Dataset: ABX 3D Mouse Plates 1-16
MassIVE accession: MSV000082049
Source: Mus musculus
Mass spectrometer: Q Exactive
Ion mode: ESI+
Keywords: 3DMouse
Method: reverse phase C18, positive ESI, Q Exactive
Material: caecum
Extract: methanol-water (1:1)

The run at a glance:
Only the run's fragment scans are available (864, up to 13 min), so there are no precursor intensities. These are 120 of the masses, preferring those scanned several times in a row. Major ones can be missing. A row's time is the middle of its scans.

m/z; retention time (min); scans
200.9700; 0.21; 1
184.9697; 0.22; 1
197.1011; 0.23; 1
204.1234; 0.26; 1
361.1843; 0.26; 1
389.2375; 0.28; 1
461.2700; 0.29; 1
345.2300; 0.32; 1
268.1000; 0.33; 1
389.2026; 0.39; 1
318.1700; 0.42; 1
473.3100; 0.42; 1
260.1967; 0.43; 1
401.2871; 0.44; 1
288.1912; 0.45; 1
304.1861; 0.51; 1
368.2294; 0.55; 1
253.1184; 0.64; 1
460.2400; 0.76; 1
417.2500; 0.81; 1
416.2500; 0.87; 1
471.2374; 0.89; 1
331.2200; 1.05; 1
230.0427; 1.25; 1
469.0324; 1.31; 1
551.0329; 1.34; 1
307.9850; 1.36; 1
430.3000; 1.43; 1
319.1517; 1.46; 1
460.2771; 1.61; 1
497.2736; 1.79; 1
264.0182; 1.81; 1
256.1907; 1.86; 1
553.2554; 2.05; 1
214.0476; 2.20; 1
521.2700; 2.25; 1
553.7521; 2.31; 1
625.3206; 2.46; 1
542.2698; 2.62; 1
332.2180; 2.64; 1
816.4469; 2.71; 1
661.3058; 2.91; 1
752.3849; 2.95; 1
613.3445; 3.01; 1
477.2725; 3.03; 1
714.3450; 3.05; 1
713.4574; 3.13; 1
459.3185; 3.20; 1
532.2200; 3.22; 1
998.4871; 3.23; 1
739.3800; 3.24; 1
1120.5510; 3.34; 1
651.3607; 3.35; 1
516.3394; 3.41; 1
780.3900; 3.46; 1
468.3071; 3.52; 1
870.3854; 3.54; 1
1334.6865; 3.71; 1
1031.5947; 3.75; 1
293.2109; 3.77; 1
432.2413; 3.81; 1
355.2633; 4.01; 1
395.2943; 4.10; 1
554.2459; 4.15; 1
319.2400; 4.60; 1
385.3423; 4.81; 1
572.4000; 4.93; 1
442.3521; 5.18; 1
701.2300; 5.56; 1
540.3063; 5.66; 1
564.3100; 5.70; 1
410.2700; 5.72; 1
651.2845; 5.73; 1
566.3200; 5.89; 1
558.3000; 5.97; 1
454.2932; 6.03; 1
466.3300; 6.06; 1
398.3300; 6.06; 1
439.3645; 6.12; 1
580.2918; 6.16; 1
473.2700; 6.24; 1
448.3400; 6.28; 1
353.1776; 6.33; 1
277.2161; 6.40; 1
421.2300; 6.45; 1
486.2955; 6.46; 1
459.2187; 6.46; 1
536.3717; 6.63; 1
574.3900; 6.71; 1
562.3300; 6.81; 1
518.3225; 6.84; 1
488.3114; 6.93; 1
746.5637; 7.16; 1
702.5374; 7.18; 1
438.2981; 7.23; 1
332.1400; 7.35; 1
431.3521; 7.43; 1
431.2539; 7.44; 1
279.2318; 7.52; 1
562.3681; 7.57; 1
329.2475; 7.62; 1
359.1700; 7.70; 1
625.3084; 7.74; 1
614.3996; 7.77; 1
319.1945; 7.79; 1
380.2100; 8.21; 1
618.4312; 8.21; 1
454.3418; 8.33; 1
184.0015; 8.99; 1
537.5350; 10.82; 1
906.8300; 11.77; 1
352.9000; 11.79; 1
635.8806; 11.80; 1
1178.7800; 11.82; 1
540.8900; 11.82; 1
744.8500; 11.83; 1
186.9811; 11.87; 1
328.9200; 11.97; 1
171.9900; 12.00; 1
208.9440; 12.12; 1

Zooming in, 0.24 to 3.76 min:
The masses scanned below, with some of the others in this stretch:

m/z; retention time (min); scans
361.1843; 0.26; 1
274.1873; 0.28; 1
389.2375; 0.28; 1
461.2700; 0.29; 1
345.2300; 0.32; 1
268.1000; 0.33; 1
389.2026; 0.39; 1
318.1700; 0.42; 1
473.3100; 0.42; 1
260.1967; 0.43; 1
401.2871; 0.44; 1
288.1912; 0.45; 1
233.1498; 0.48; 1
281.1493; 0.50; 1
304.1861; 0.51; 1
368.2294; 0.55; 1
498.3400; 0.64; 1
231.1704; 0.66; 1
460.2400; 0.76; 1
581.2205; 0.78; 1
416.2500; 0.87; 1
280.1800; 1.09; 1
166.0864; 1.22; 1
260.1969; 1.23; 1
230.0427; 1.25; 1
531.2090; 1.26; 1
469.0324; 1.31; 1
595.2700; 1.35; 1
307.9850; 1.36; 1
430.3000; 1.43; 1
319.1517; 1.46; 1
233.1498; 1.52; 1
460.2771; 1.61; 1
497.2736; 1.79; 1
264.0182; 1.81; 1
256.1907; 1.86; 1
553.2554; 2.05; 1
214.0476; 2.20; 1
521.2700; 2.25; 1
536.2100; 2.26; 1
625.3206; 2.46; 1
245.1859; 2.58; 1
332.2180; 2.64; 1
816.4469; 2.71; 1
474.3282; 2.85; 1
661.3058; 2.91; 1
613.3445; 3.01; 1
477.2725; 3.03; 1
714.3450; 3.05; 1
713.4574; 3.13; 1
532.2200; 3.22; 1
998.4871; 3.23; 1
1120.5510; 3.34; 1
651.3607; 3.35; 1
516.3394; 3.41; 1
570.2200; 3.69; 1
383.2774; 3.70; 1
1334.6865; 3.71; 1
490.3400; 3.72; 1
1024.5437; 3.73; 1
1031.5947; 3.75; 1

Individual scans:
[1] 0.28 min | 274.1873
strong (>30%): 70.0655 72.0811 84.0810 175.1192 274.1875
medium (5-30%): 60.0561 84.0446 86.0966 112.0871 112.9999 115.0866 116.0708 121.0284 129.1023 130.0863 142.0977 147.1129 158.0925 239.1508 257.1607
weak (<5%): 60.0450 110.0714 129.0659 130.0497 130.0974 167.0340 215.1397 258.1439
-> [M+H]+ of C11H23N5O3. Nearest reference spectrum Valylarginine, CC(C)C(N)C(=O)NC(CCCN=C(N)N)C(=O)O; the fit is partial, so an isomer is as likely.
Fragment ions:
- m/z 274.1875 C11H24N5O3+ (precursor)
- m/z 257.1607 C11H21N4O3+ (loss of NH3)
- m/z 239.1508 C11H19N4O2+ (loss of H2O + NH3)
- m/z 215.1397 C10H19N2O3+ (loss of CH5N3)
- m/z 175.1192 C6H15N4O2+ (loss of C5H9NO)
- m/z 158.0925 C6H12N3O2+
- m/z 142.0977 C6H12N3O+
- m/z 130.0974 C5H12N3O+
- m/z 129.1023 C6H13N2O+
- m/z 116.0708 C5H10NO2+
- m/z 115.0866 C5H11N2O+
- m/z 112.0871 C5H10N3+
- m/z 110.0714 C5H8N3+
- m/z 86.0966 C5H12N+
- m/z 84.0810 C5H10N+
- m/z 72.0811 C4H10N+
- m/z 70.0655 C4H8N+

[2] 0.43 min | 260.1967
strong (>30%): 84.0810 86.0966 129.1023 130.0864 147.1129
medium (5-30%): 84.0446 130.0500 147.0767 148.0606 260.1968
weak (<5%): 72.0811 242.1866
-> Neutral formula C12H25N3O3 ([M+H]+); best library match isoleucyl-lysine, SMILES CCC(C)C(N)C(=O)NC(CCCCN)C(=O)O. Stereochemistry is not determined.
Fragment ions:
- m/z 260.1968 C12H26N3O3+ (precursor)
- m/z 242.1866 C12H24N3O2+ (loss of H2O)
- m/z 147.1129 C6H15N2O2+
- m/z 147.0767 C5H11N2O3+
- m/z 130.0864 C6H12NO2+
- m/z 130.0500 C5H8NO3+
- m/z 129.1023 C6H13N2O+
- m/z 86.0966 C5H12N+
- m/z 84.0810 C5H10N+
- m/z 84.0446 C4H6NO+
- m/z 72.0811 C4H10N+

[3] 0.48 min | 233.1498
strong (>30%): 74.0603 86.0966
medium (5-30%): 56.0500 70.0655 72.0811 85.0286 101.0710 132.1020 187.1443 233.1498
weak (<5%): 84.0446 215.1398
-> C10H20N2O4, seen as [M+H]+. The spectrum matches Threonylleucine, CC(C)CC(NC(=O)C(N)C(C)O)C(=O)O (MSI level 2). The isomer Thr-Ile (CCC(C)C(NC(=O)C(N)C(C)O)C(=O)O) fits about as well.
Fragment ions:
- m/z 233.1498 C10H21N2O4+ (precursor)
- m/z 215.1398 C10H19N2O3+ (loss of H2O)
- m/z 187.1443 C9H19N2O2+ (loss of CH2O2)
- m/z 132.1020 C6H14NO2+
- m/z 101.0710 C4H9N2O+
- m/z 86.0966 C5H12N+
- m/z 85.0286 C4H5O2+
- m/z 84.0446 C4H6NO+
- m/z 74.0603 C3H8NO+
- m/z 72.0811 C4H10N+
- m/z 70.0655 C4H8N+
- m/z 56.0500 C3H6N+

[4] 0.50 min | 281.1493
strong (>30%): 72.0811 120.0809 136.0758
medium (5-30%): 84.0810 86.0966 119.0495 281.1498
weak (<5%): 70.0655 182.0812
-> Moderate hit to Tyrosyl-Valine, CC(C)C(NC(=O)C(N)Cc1ccc(O)cc1)C(=O)O; C14H20N2O4 as [M+H]+. The formula is firmer than the structure.
Fragment ions:
- m/z 281.1498 C14H21N2O4+ (precursor)
- m/z 182.0812 C9H12NO3+ (loss of C5H9NO)
- m/z 136.0758 C8H10NO+
- m/z 119.0495 C8H7O+
- m/z 86.0966 C5H12N+
- m/z 72.0811 C4H10N+
- m/z 70.0655 C4H8N+

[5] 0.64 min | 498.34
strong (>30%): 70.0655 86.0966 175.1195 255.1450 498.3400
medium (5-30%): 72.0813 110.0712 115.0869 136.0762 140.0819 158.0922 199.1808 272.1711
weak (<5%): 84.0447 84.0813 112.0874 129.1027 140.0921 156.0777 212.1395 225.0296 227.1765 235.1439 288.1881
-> By mass alone: 158.0922 C6H12N3O2+, 140.0819 C6H10N3O+, 136.0762 C8H10NO+, 115.0869 C5H11N2O+, 110.0712 C5H8N3+, 86.0966 C5H12N+, 84.0813 C5H10N+, 84.0447 C4H6NO+, 72.0813 C4H10N+, 70.0655 C4H8N+. Often a marker: 136.0762 (tyrosine immonium), 110.0712 (histidine immonium), 86.0966 (leucine or isoleucine immonium); isomers are possible.

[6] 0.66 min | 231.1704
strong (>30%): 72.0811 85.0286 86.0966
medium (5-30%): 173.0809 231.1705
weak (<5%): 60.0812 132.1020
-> Formula C11H22N2O3, ion [M+H]+. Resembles Leucylvaline (CC(C)CC(N)C(=O)NC(C(=O)O)C(C)C) but not peak for peak; possibly an isomer. The spectrum does not separate it from ValylIsoleucine (CCC(C)C(NC(=O)C(N)C(C)C)C(=O)O).
Fragment ions:
- m/z 231.1705 C11H23N2O3+ (precursor)
- m/z 132.1020 C6H14NO2+ (loss of C5H9NO)
- m/z 86.0966 C5H12N+
- m/z 72.0811 C4H10N+

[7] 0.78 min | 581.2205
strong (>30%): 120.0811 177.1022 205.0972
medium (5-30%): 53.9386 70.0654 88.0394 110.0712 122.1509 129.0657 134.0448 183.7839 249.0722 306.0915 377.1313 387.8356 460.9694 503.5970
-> By mass alone: 129.0657 C5H9N2O2+, 120.0811 C8H10N+, 110.0712 C5H8N3+, 88.0394 C3H6NO2+, 70.0654 C4H8N+. Often a marker: 120.0811 (phenylalanine immonium); isomers are possible.

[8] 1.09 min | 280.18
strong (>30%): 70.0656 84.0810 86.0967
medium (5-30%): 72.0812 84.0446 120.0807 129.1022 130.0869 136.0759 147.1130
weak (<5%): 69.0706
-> By mass alone: 147.1130 C6H15N2O2+, 130.0869 C6H12NO2+, 120.0807 C8H10N+, 86.0967 C5H12N+, 84.0810 C5H10N+, 72.0812 C4H10N+, 70.0656 C4H8N+. Often a marker: 120.0807 (phenylalanine immonium), 86.0967 (leucine or isoleucine immonium), 84.0810 (lysine or pipecolate immonium); isomers are possible.

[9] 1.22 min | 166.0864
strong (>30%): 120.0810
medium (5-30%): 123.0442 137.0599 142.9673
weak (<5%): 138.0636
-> The ion is best explained as C9H12NO2+.
Fragment ions:
- m/z 137.0599 C8H9O2+ (loss of CH3N)
- m/z 123.0442 C7H7O2+ (loss of C2H5N)
- m/z 120.0810 C8H10N+ (loss of CH2O2)

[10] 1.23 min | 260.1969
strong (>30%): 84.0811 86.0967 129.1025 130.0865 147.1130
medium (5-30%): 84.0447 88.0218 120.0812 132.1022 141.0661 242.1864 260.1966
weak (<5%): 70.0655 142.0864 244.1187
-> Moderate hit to isoleucyl-lysine, CCC(C)C(N)C(=O)NC(CCCCN)C(=O)O; C12H25N3O3 as [M+H]+. The formula is firmer than the structure.
Fragment ions:
- m/z 260.1966 C12H26N3O3+ (precursor)
- m/z 242.1864 C12H24N3O2+ (loss of H2O)
- m/z 147.1130 C6H15N2O2+
- m/z 132.1022 C6H14NO2+
- m/z 130.0865 C6H12NO2+
- m/z 129.1025 C6H13N2O+
- m/z 120.0812 C8H10N+
- m/z 86.0967 C5H12N+
- m/z 84.0811 C5H10N+
- m/z 84.0447 C4H6NO+
- m/z 70.0655 C4H8N+

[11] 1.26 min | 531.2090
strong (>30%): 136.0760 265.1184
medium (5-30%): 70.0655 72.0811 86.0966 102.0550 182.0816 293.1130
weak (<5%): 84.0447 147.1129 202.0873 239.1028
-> By mass alone: 136.0760 C8H10NO+, 102.0550 C4H8NO2+, 86.0966 C5H12N+, 72.0811 C4H10N+, 70.0655 C4H8N+. Often a marker: 136.0760 (tyrosine immonium), 86.0966 (leucine or isoleucine immonium), 70.0655 (proline immonium); isomers are possible.

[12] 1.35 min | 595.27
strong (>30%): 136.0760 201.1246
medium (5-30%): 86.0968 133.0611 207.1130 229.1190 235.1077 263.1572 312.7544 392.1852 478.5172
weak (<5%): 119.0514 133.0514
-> By mass alone: 136.0760 C8H10NO+, 86.0968 C5H12N+. Often a marker: 136.0760 (tyrosine immonium); isomers are possible.

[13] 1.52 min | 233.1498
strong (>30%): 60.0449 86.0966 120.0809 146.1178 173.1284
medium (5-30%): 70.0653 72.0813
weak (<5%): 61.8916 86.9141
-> By mass alone: 146.1178 C7H16NO2+, 86.0966 C5H12N+, 72.0813 C4H10N+, 70.0653 C4H8N+, 60.0449 C2H6NO+. Often a marker: 86.0966 (leucine or isoleucine immonium); isomers are possible.

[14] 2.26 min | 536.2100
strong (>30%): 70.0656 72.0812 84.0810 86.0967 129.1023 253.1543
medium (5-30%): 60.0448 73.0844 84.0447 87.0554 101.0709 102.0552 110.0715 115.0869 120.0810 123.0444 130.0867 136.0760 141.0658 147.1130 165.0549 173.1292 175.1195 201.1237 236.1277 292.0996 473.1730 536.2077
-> By mass alone: 147.1130 C6H15N2O2+, 141.0658 C6H9N2O2+, 136.0760 C8H10NO+, 130.0867 C6H12NO2+, 129.1023 C6H13N2O+, 123.0444 C7H7O2+, 120.0810 C8H10N+, 115.0869 C5H11N2O+, 110.0715 C5H8N3+, 102.0552 C4H8NO2+, 101.0709 C4H9N2O+, 87.0554 C3H7N2O+, 86.0967 C5H12N+, 84.0810 C5H10N+, 84.0447 C4H6NO+, 72.0812 C4H10N+, 70.0656 C4H8N+, 60.0448 C2H6NO+. Often a marker: 136.0760 (tyrosine immonium), 120.0810 (phenylalanine immonium), 110.0715 (histidine immonium); isomers are possible.

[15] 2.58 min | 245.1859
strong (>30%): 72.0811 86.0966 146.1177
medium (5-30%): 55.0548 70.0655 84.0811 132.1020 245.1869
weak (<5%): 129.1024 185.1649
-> Level 3: C12H24N2O3 | [M+H]+ | H-Leu-Ile-OH or isomer | CCC(C)C(NC(=O)C(N)CC(C)C)C(=O)O.
Fragment ions:
- m/z 245.1869 C12H25N2O3+ (precursor)
- m/z 185.1649 C10H21N2O+ (loss of C2H4O2)
- m/z 146.1177 C7H16NO2+ (loss of C5H9NO)
- m/z 132.1020 C6H14NO2+
- m/z 129.1024 C6H13N2O+
- m/z 86.0966 C5H12N+
- m/z 84.0811 C5H10N+
- m/z 72.0811 C4H10N+
- m/z 70.0655 C4H8N+
- m/z 55.0548 C4H7+

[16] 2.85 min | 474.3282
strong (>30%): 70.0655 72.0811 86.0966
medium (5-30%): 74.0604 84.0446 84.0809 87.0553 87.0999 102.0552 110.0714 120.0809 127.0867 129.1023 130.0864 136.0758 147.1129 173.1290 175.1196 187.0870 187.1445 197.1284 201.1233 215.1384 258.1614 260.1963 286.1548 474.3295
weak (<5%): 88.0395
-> By mass alone: 147.1129 C6H15N2O2+, 136.0758 C8H10NO+, 130.0864 C6H12NO2+, 129.1023 C6H13N2O+, 127.0867 C6H11N2O+, 120.0809 C8H10N+, 110.0714 C5H8N3+, 102.0552 C4H8NO2+, 87.0553 C3H7N2O+, 86.0966 C5H12N+, 84.0809 C5H10N+, 84.0446 C4H6NO+, 74.0604 C3H8NO+, 72.0811 C4H10N+, 70.0655 C4H8N+. Often a marker: 120.0809 (phenylalanine immonium), 86.0966 (leucine or isoleucine immonium), 84.0809 (lysine or pipecolate immonium); isomers are possible.

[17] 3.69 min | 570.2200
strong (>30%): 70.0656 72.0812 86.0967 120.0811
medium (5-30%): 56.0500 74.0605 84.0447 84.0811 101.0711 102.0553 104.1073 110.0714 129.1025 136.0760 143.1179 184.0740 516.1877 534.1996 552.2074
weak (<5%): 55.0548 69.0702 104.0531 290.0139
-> By mass alone: 136.0760 C8H10NO+, 129.1025 C6H13N2O+, 120.0811 C8H10N+, 110.0714 C5H8N3+, 104.1073 C5H14NO+, 102.0553 C4H8NO2+, 101.0711 C4H9N2O+, 86.0967 C5H12N+, 84.0811 C5H10N+, 84.0447 C4H6NO+, 74.0605 C3H8NO+, 72.0812 C4H10N+, 70.0656 C4H8N+, 56.0500 C3H6N+. Often a marker: 120.0811 (phenylalanine immonium), 110.0714 (histidine immonium), 84.0811 (lysine or pipecolate immonium); isomers are possible.

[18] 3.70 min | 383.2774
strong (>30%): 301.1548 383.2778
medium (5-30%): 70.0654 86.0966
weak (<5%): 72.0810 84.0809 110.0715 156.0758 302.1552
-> By mass alone: 110.0715 C5H8N3+, 86.0966 C5H12N+, 84.0809 C5H10N+, 72.0810 C4H10N+, 70.0654 C4H8N+. Often a marker: 86.0966 (leucine or isoleucine immonium), 70.0654 (proline immonium); isomers are possible.

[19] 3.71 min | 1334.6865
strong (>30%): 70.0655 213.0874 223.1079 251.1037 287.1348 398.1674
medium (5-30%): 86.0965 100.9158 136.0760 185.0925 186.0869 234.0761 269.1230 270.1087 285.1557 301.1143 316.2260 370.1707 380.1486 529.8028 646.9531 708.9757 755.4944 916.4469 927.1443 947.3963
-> By mass alone: 136.0760 C8H10NO+, 86.0965 C5H12N+, 70.0655 C4H8N+. Often a marker: 70.0655 (proline immonium); isomers are possible.

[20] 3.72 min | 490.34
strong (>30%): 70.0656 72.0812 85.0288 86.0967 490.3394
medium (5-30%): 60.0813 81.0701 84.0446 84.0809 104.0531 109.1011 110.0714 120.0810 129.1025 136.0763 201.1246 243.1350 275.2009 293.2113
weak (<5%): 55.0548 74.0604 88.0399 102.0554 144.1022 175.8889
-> By mass alone: 136.0763 C8H10NO+, 129.1025 C6H13N2O+, 120.0810 C8H10N+, 110.0714 C5H8N3+, 109.1011 C8H13+, 86.0967 C5H12N+, 85.0288 C4H5O2+, 84.0809 C5H10N+, 84.0446 C4H6NO+, 81.0701 C6H9+, 72.0812 C4H10N+, 70.0656 C4H8N+, 60.0813 C3H10N+. Often a marker: 120.0810 (phenylalanine immonium), 86.0967 (leucine or isoleucine immonium), 85.0288 (the acylcarnitine marker); isomers are possible.

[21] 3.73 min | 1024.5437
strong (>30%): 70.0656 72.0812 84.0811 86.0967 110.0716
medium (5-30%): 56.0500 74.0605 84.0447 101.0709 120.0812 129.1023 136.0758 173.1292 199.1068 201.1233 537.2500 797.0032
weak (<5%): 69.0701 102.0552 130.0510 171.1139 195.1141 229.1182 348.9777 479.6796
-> By mass alone: 136.0758 C8H10NO+, 129.1023 C6H13N2O+, 120.0812 C8H10N+, 101.0709 C4H9N2O+, 86.0967 C5H12N+, 84.0811 C5H10N+, 84.0447 C4H6NO+, 74.0605 C3H8NO+, 72.0812 C4H10N+, 70.0656 C4H8N+, 56.0500 C3H6N+. Often a marker: 86.0967 (leucine or isoleucine immonium), 84.0811 (lysine or pipecolate immonium), 84.0447 (glutamate or glutamine fragment); isomers are possible.

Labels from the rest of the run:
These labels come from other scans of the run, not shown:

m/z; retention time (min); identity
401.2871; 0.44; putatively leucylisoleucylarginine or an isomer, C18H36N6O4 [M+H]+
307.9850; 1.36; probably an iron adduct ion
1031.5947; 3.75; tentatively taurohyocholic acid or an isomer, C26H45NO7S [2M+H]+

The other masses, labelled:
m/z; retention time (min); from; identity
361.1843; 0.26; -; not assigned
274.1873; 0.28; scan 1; tentatively Valylarginine or an isomer, C11H23N5O3 [M+H]+
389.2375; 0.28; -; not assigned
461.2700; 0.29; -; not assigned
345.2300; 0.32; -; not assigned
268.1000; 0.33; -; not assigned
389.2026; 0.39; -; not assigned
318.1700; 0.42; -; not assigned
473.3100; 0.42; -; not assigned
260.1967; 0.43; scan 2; putatively isoleucyl-lysine or an isomer, C12H25N3O3 [M+H]+
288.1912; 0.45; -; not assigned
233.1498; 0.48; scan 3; putatively Threonylleucine or an isomer, C10H20N2O4 [M+H]+
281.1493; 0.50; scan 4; tentatively Tyrosyl-Valine or an isomer, C14H20N2O4 [M+H]+
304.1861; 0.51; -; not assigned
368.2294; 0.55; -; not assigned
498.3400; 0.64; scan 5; not assigned
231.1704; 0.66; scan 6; tentatively Leucylvaline or an isomer, C11H22N2O3 [M+H]+
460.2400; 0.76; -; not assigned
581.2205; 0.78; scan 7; not assigned
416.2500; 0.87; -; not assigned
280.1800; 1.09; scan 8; not assigned
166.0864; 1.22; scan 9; C9H12NO2+
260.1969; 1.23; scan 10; tentatively isoleucyl-lysine or an isomer, C12H25N3O3 [M+H]+
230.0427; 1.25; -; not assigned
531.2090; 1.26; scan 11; not assigned
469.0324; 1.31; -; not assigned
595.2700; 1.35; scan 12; not assigned
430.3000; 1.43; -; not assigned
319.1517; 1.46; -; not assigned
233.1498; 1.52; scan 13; not assigned
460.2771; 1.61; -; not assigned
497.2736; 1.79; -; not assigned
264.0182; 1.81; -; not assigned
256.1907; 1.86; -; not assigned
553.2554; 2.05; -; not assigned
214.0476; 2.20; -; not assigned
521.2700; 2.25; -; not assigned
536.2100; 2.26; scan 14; not assigned
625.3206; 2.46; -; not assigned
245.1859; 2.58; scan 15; tentatively H-Leu-Ile-OH or an isomer, C12H24N2O3 [M+H]+
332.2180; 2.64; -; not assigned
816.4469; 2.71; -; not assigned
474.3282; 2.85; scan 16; not assigned
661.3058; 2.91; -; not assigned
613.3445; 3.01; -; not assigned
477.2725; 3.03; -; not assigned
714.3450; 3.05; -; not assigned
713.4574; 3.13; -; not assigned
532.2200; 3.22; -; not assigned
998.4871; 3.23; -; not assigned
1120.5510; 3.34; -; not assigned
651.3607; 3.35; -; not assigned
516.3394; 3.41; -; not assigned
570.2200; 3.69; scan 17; not assigned
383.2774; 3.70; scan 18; not assigned
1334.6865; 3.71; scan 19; not assigned
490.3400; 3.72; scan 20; not assigned
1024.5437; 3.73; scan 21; not assigned